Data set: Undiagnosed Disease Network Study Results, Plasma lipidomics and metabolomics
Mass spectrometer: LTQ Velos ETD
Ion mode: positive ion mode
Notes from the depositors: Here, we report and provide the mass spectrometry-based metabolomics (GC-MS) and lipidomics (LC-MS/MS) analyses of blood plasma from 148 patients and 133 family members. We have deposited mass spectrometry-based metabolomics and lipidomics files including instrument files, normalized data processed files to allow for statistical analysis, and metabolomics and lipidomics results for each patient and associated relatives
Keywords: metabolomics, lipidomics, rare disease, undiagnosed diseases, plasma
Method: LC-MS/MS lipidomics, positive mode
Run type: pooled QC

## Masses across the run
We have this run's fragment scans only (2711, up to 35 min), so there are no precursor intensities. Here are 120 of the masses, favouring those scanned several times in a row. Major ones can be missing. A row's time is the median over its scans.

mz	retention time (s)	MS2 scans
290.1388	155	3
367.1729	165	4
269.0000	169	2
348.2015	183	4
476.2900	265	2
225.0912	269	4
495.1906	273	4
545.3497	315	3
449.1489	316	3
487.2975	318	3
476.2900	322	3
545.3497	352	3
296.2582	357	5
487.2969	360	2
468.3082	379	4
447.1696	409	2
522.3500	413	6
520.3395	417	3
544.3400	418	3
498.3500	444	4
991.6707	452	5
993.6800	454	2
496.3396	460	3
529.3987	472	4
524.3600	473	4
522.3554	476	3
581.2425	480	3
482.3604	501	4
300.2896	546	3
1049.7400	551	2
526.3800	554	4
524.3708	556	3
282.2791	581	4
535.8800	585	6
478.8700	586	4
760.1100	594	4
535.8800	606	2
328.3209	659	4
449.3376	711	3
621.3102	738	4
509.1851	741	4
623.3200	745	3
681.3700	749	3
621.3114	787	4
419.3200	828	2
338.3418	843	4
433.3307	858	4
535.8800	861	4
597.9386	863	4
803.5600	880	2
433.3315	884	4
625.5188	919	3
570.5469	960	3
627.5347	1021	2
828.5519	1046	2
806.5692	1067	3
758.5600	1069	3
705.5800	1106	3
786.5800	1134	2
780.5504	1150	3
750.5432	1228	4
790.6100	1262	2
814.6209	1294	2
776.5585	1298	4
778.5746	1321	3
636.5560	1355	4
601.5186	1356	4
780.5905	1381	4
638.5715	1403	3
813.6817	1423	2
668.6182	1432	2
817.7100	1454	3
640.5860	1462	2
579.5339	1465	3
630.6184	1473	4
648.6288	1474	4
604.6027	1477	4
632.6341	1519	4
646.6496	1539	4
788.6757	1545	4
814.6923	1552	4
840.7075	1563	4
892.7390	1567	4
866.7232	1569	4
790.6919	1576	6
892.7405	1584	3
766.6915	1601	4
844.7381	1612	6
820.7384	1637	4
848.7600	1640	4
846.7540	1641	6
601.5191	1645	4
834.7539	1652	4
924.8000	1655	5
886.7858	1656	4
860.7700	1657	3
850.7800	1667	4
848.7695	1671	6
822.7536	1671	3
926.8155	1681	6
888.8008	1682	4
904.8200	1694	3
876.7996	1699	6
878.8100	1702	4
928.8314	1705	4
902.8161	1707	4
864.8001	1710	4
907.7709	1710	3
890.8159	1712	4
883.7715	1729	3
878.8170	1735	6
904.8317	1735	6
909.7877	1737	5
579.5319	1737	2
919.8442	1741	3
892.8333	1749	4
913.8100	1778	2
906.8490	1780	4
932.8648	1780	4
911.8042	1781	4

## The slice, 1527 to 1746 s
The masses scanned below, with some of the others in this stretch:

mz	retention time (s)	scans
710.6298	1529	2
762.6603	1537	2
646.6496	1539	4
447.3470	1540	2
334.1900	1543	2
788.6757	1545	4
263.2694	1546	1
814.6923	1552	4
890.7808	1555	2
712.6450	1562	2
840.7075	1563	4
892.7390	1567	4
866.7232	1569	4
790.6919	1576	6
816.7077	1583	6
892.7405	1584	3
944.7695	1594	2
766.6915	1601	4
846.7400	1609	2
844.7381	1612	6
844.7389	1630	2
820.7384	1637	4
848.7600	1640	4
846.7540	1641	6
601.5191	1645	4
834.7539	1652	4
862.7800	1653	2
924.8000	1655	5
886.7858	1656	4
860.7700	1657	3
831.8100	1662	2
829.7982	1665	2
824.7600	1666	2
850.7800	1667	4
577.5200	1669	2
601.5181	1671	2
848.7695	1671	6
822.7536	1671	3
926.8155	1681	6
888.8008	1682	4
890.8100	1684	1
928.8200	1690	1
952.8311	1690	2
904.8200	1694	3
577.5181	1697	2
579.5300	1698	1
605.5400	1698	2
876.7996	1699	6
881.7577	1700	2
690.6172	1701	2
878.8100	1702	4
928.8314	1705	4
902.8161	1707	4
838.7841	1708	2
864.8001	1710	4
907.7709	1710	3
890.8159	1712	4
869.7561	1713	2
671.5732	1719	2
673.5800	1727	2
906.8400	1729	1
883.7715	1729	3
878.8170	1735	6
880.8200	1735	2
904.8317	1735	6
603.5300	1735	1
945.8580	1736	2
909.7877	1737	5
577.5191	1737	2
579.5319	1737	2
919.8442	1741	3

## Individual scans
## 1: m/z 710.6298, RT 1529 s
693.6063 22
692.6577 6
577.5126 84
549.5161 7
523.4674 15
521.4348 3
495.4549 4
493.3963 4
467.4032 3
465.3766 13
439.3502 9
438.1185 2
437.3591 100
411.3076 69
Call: Ion formula probably C43H84NO6+.

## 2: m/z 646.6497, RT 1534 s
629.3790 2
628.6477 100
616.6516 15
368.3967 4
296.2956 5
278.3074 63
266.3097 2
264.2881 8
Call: Likely inorganic or metal-containing ion.

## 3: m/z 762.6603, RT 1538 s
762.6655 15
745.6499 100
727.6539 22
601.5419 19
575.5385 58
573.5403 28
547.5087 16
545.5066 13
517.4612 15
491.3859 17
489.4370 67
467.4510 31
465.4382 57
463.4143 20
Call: Ion formula C47H88NO6+; adduct and structure open. A better scan would help confirm this.

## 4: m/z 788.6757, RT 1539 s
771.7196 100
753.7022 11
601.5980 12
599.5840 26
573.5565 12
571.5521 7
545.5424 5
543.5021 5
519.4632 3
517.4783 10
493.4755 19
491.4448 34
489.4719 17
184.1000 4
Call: Ion formula probably C49H90NO6+. A better scan would help confirm this.

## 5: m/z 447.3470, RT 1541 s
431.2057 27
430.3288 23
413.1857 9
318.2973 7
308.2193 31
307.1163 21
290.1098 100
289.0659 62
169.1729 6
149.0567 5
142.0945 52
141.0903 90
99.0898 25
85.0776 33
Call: Ion formula probably C28H47O4+. Some main peaks are unassigned, so the spectrum may be mixed.

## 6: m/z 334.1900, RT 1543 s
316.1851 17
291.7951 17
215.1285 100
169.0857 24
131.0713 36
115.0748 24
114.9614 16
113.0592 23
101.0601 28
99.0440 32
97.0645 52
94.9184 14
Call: Low-mass fragments fit 101.0601 C5H9O2+, 99.0440 C5H7O2+.

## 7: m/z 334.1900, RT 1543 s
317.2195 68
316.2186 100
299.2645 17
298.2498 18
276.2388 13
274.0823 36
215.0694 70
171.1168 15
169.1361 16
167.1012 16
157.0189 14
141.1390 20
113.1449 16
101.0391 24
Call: Low-mass fragments fit 171.1168 C13H15+, 141.1390 C8H17N2+, 101.0391 C8H5+.

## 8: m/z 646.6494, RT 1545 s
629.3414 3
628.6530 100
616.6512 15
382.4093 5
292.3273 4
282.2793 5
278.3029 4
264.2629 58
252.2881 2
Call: Ion formula probably C43H84NO2+. Some main peaks are unassigned, so the spectrum may be mixed.

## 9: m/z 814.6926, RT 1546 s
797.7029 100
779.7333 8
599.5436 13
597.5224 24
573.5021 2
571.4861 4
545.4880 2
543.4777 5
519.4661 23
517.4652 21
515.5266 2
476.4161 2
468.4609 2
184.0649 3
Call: Ion formula probably C51H92NO6+. A better scan would help confirm this. Some main peaks are unassigned, so the spectrum may be mixed.

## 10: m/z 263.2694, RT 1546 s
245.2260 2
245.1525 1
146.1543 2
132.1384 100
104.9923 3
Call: Ion formula probably C14H35N2O2+.
Peak formulas, by exact mass: m/z 132.1384 C7H18NO+

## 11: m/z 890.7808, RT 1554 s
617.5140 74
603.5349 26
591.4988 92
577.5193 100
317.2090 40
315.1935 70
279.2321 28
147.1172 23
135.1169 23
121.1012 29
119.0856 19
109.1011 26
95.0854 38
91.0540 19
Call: Ion formula probably C55H104NO7+.
Peak formulas, by exact mass: m/z 91.0540 C7H7+; m/z 95.0854 C7H11+; m/z 109.1011 C8H13+; m/z 119.0856 C9H11+; m/z 121.1012 C9H13+; m/z 135.1169 C10H15+; m/z 147.1172 C11H15+; m/z 279.2321 C18H31O2+; m/z 577.5193 C37H69O4+; m/z 591.4988 C37H67O5+; m/z 603.5349 C39H71O4+; m/z 617.5140 C39H69O5+

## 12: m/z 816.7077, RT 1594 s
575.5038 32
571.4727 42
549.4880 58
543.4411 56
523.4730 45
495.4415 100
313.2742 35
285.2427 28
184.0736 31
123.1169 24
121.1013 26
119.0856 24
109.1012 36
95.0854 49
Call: [M+NH4]+ of TG 48:4, C51H90O6 (rule-based lipid annotation). Sum composition; the individual chains are not resolved.
Peak formulas, by exact mass: m/z 95.0854 C7H11+; m/z 109.1012 C8H13+; m/z 119.0856 C9H11+; m/z 121.1013 C9H13+; m/z 123.1169 C9H15+; m/z 285.2427 C17H33O3+; m/z 313.2742 C19H37O3+; m/z 495.4415 C31H59O4+; m/z 523.4730 C33H63O4+; m/z 543.4411 C35H59O4+; m/z 549.4880 C35H65O4+; m/z 571.4727 C37H63O4+; m/z 575.5038 C37H67O4+

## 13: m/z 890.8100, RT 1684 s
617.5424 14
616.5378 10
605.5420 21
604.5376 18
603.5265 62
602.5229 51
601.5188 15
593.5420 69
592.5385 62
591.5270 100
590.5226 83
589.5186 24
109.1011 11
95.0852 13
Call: Ion formula probably C56H106NO6+. What was isolated is the M+2 isotope of that ion.

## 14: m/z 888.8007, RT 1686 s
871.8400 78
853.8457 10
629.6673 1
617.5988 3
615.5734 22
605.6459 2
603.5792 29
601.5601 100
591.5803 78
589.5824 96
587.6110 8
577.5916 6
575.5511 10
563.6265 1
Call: Ion formula probably C56H106NO6+.

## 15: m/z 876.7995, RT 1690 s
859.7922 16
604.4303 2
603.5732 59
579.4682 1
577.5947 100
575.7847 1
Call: Ion formula probably C55H106NO6+.

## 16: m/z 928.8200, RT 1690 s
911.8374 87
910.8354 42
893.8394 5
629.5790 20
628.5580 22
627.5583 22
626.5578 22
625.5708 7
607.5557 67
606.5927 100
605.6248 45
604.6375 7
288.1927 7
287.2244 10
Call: Ion formula probably C59H108NO6+. What was isolated is the M+2 isotope of that ion.

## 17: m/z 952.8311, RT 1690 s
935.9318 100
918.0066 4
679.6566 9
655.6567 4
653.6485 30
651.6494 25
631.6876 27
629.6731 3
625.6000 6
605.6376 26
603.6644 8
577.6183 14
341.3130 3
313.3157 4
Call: Ion formula probably C61H110NO6+.

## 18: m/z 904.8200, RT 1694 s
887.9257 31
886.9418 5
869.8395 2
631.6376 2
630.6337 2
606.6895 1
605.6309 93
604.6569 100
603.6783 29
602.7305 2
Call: Ion formula probably C57H108NO6+. What was isolated is the M+2 isotope of that ion.

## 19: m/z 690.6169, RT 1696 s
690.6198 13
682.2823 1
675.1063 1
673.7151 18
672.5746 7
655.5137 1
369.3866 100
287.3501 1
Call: Ion formula C47H80NO2+; adduct and structure open. A better scan would help confirm this. Some main peaks are unassigned, so the spectrum may be mixed.

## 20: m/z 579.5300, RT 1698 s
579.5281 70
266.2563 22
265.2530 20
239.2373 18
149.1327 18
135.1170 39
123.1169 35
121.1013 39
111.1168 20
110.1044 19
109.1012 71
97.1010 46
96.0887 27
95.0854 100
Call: Low-mass fragments fit 149.1327 C11H17+, 135.1170 C10H15+, 123.1169 C9H15+, 121.1013 C9H13+, 111.1168 C8H15+, 109.1012 C8H13+, 97.1010 C7H13+, 95.0854 C7H11+.

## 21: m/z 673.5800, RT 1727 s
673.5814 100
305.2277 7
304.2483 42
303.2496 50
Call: Ion formula probably C45H76NaO2+. What was isolated is the M+2 isotope of that ion.

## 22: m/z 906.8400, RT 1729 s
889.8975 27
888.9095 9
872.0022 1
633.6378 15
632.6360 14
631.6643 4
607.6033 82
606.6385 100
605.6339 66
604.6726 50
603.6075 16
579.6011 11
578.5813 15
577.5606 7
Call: Ion formula C57H110NO6+; adduct and structure open. What was isolated is the M+2 isotope of that ion.

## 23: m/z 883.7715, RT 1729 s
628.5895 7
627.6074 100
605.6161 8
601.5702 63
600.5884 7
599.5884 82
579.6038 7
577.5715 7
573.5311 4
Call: Ion formula C55H104NaO6+; adduct and structure open. A better scan would help confirm this.

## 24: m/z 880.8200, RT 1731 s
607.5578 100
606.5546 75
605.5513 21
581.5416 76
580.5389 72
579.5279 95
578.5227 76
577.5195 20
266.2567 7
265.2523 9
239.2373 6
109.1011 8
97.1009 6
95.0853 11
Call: Ion formula probably C55H108NO6+. What was isolated is the M+2 isotope of that ion.

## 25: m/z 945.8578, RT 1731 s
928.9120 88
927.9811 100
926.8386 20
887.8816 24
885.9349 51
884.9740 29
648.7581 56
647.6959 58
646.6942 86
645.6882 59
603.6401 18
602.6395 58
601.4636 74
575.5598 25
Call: Ion formula probably C59H113N2O6+. Another ion of the same compound would help confirm this.

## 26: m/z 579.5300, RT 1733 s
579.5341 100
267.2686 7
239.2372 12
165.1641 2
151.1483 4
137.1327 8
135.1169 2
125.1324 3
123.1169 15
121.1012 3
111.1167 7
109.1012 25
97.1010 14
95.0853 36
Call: Low-mass fragments fit 165.1641 C12H21+, 151.1483 C11H19+, 137.1327 C10H17+, 135.1169 C10H15+, 125.1324 C9H17+, 123.1169 C9H15+, 121.1012 C9H13+, 111.1167 C8H15+, 109.1012 C8H13+, 97.1010 C7H13+, 95.0853 C7H11+.

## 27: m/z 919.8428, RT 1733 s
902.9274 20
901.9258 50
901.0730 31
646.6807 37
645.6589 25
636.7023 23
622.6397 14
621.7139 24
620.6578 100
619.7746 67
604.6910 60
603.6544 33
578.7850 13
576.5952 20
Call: Ion formula probably C57H111N2O6+. Another ion of the same compound would help confirm this.

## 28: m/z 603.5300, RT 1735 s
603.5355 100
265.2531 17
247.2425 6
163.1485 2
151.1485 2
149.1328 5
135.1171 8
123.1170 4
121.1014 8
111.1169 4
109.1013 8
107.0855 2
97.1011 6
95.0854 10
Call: Low-mass fragments fit 163.1485 C12H19+, 151.1485 C11H19+, 149.1328 C11H17+, 135.1171 C10H15+, 123.1170 C9H15+, 121.1014 C9H13+, 111.1169 C8H15+, 109.1013 C8H13+, 107.0855 C8H11+, 97.1011 C7H13+, 95.0854 C7H11+.

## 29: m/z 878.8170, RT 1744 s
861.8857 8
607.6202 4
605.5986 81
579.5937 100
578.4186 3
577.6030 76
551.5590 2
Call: Ion formula probably C55H108NO6+.

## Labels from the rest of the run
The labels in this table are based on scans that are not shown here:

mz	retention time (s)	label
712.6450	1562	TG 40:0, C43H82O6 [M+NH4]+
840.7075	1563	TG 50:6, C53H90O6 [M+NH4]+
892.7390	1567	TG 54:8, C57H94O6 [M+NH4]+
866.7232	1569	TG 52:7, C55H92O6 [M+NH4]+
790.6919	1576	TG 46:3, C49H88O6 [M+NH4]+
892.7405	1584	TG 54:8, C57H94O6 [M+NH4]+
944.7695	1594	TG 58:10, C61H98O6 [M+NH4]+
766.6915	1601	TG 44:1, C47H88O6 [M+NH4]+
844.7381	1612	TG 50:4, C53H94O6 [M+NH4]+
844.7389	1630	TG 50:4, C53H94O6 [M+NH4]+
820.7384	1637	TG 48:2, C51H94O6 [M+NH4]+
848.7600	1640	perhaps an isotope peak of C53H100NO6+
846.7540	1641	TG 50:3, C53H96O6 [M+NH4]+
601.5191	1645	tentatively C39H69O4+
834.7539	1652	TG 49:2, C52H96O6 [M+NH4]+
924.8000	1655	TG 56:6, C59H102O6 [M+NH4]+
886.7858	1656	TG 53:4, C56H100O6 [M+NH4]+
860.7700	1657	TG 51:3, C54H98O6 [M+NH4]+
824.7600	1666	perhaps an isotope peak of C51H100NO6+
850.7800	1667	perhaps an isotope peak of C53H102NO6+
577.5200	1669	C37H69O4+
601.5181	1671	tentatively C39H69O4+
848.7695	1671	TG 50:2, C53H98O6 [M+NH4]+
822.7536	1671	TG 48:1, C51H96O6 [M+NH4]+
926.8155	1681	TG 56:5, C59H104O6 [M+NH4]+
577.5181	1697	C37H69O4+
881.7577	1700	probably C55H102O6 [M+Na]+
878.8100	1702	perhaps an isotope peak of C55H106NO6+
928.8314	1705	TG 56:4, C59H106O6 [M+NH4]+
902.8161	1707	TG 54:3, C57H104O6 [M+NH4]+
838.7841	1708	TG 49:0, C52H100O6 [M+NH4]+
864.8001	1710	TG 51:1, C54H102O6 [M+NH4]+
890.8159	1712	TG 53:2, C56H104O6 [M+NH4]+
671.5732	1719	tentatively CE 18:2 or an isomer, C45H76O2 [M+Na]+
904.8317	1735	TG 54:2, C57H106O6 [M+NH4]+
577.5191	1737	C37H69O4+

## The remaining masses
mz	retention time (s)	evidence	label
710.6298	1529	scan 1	tentatively C43H84NO6+
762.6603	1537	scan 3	probably C47H88NO6+
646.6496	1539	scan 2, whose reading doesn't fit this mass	not assigned
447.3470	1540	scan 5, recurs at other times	tentatively C28H47O4+ (the spectrum may be mixed) (perhaps background, or a peak's tail)
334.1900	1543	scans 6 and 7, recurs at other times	not assigned (perhaps background, or a peak's tail)
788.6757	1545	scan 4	tentatively C49H90NO6+
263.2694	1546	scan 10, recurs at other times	tentatively C14H35N2O2+ (perhaps background, or a peak's tail)
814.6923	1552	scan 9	tentatively C51H92NO6+ (the spectrum may be mixed)
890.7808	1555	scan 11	tentatively C55H104NO7+
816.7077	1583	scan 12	TG 48:4, C51H90O6 [M+NH4]+
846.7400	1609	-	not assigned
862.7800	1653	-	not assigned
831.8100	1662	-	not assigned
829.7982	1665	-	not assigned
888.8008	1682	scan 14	tentatively C56H106NO6+
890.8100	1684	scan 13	perhaps an isotope peak of C56H106NO6+
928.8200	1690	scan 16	perhaps an isotope peak of C59H108NO6+
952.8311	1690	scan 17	tentatively C61H110NO6+
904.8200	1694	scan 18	perhaps an isotope peak of C57H108NO6+
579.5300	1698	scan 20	not assigned
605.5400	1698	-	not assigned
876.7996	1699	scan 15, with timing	probably [M+NH4]+ of the molecule that gives 881.7577 (C55H102O6)
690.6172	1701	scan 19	probably C47H80NO2+ (the spectrum may be mixed)
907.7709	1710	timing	probably [M+Na]+ of the molecule that gives 902.8161 (TG 54:3)
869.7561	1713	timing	probably [M+Na]+ of the molecule that gives 864.8001 (TG 51:1)
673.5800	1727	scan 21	perhaps an isotope peak of C45H76NaO2+
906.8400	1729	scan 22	perhaps an isotope peak of C57H110NO6+
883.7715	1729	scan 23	probably C55H104NaO6+
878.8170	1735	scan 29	tentatively C55H108NO6+
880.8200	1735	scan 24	perhaps an isotope peak of C55H108NO6+
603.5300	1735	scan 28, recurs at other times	not assigned (perhaps background, or a peak's tail)
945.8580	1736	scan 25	tentatively C59H113N2O6+
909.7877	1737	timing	probably [M+Na]+ of the molecule that gives 904.8317 (TG 54:2)
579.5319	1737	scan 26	not assigned
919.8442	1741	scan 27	tentatively C57H111N2O6+

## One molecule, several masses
- At 1700 s, 2 masses probably come from one molecule, C55H102O6: 881.7577 [M+Na]+ and 876.7996 [M+NH4]+.
- At 1707 s, 2 masses probably come from one molecule, TG 54:3 (C57H104O6): 902.8161 [M+NH4]+ and 907.7709 [M+Na]+.
- At 1710 s, 2 masses probably come from one molecule, TG 51:1 (C54H102O6): 864.8001 [M+NH4]+ and 869.7561 [M+Na]+.
- At 1735 s, 2 masses probably come from one molecule, TG 54:2 (C57H106O6): 904.8317 [M+NH4]+ and 909.7877 [M+Na]+.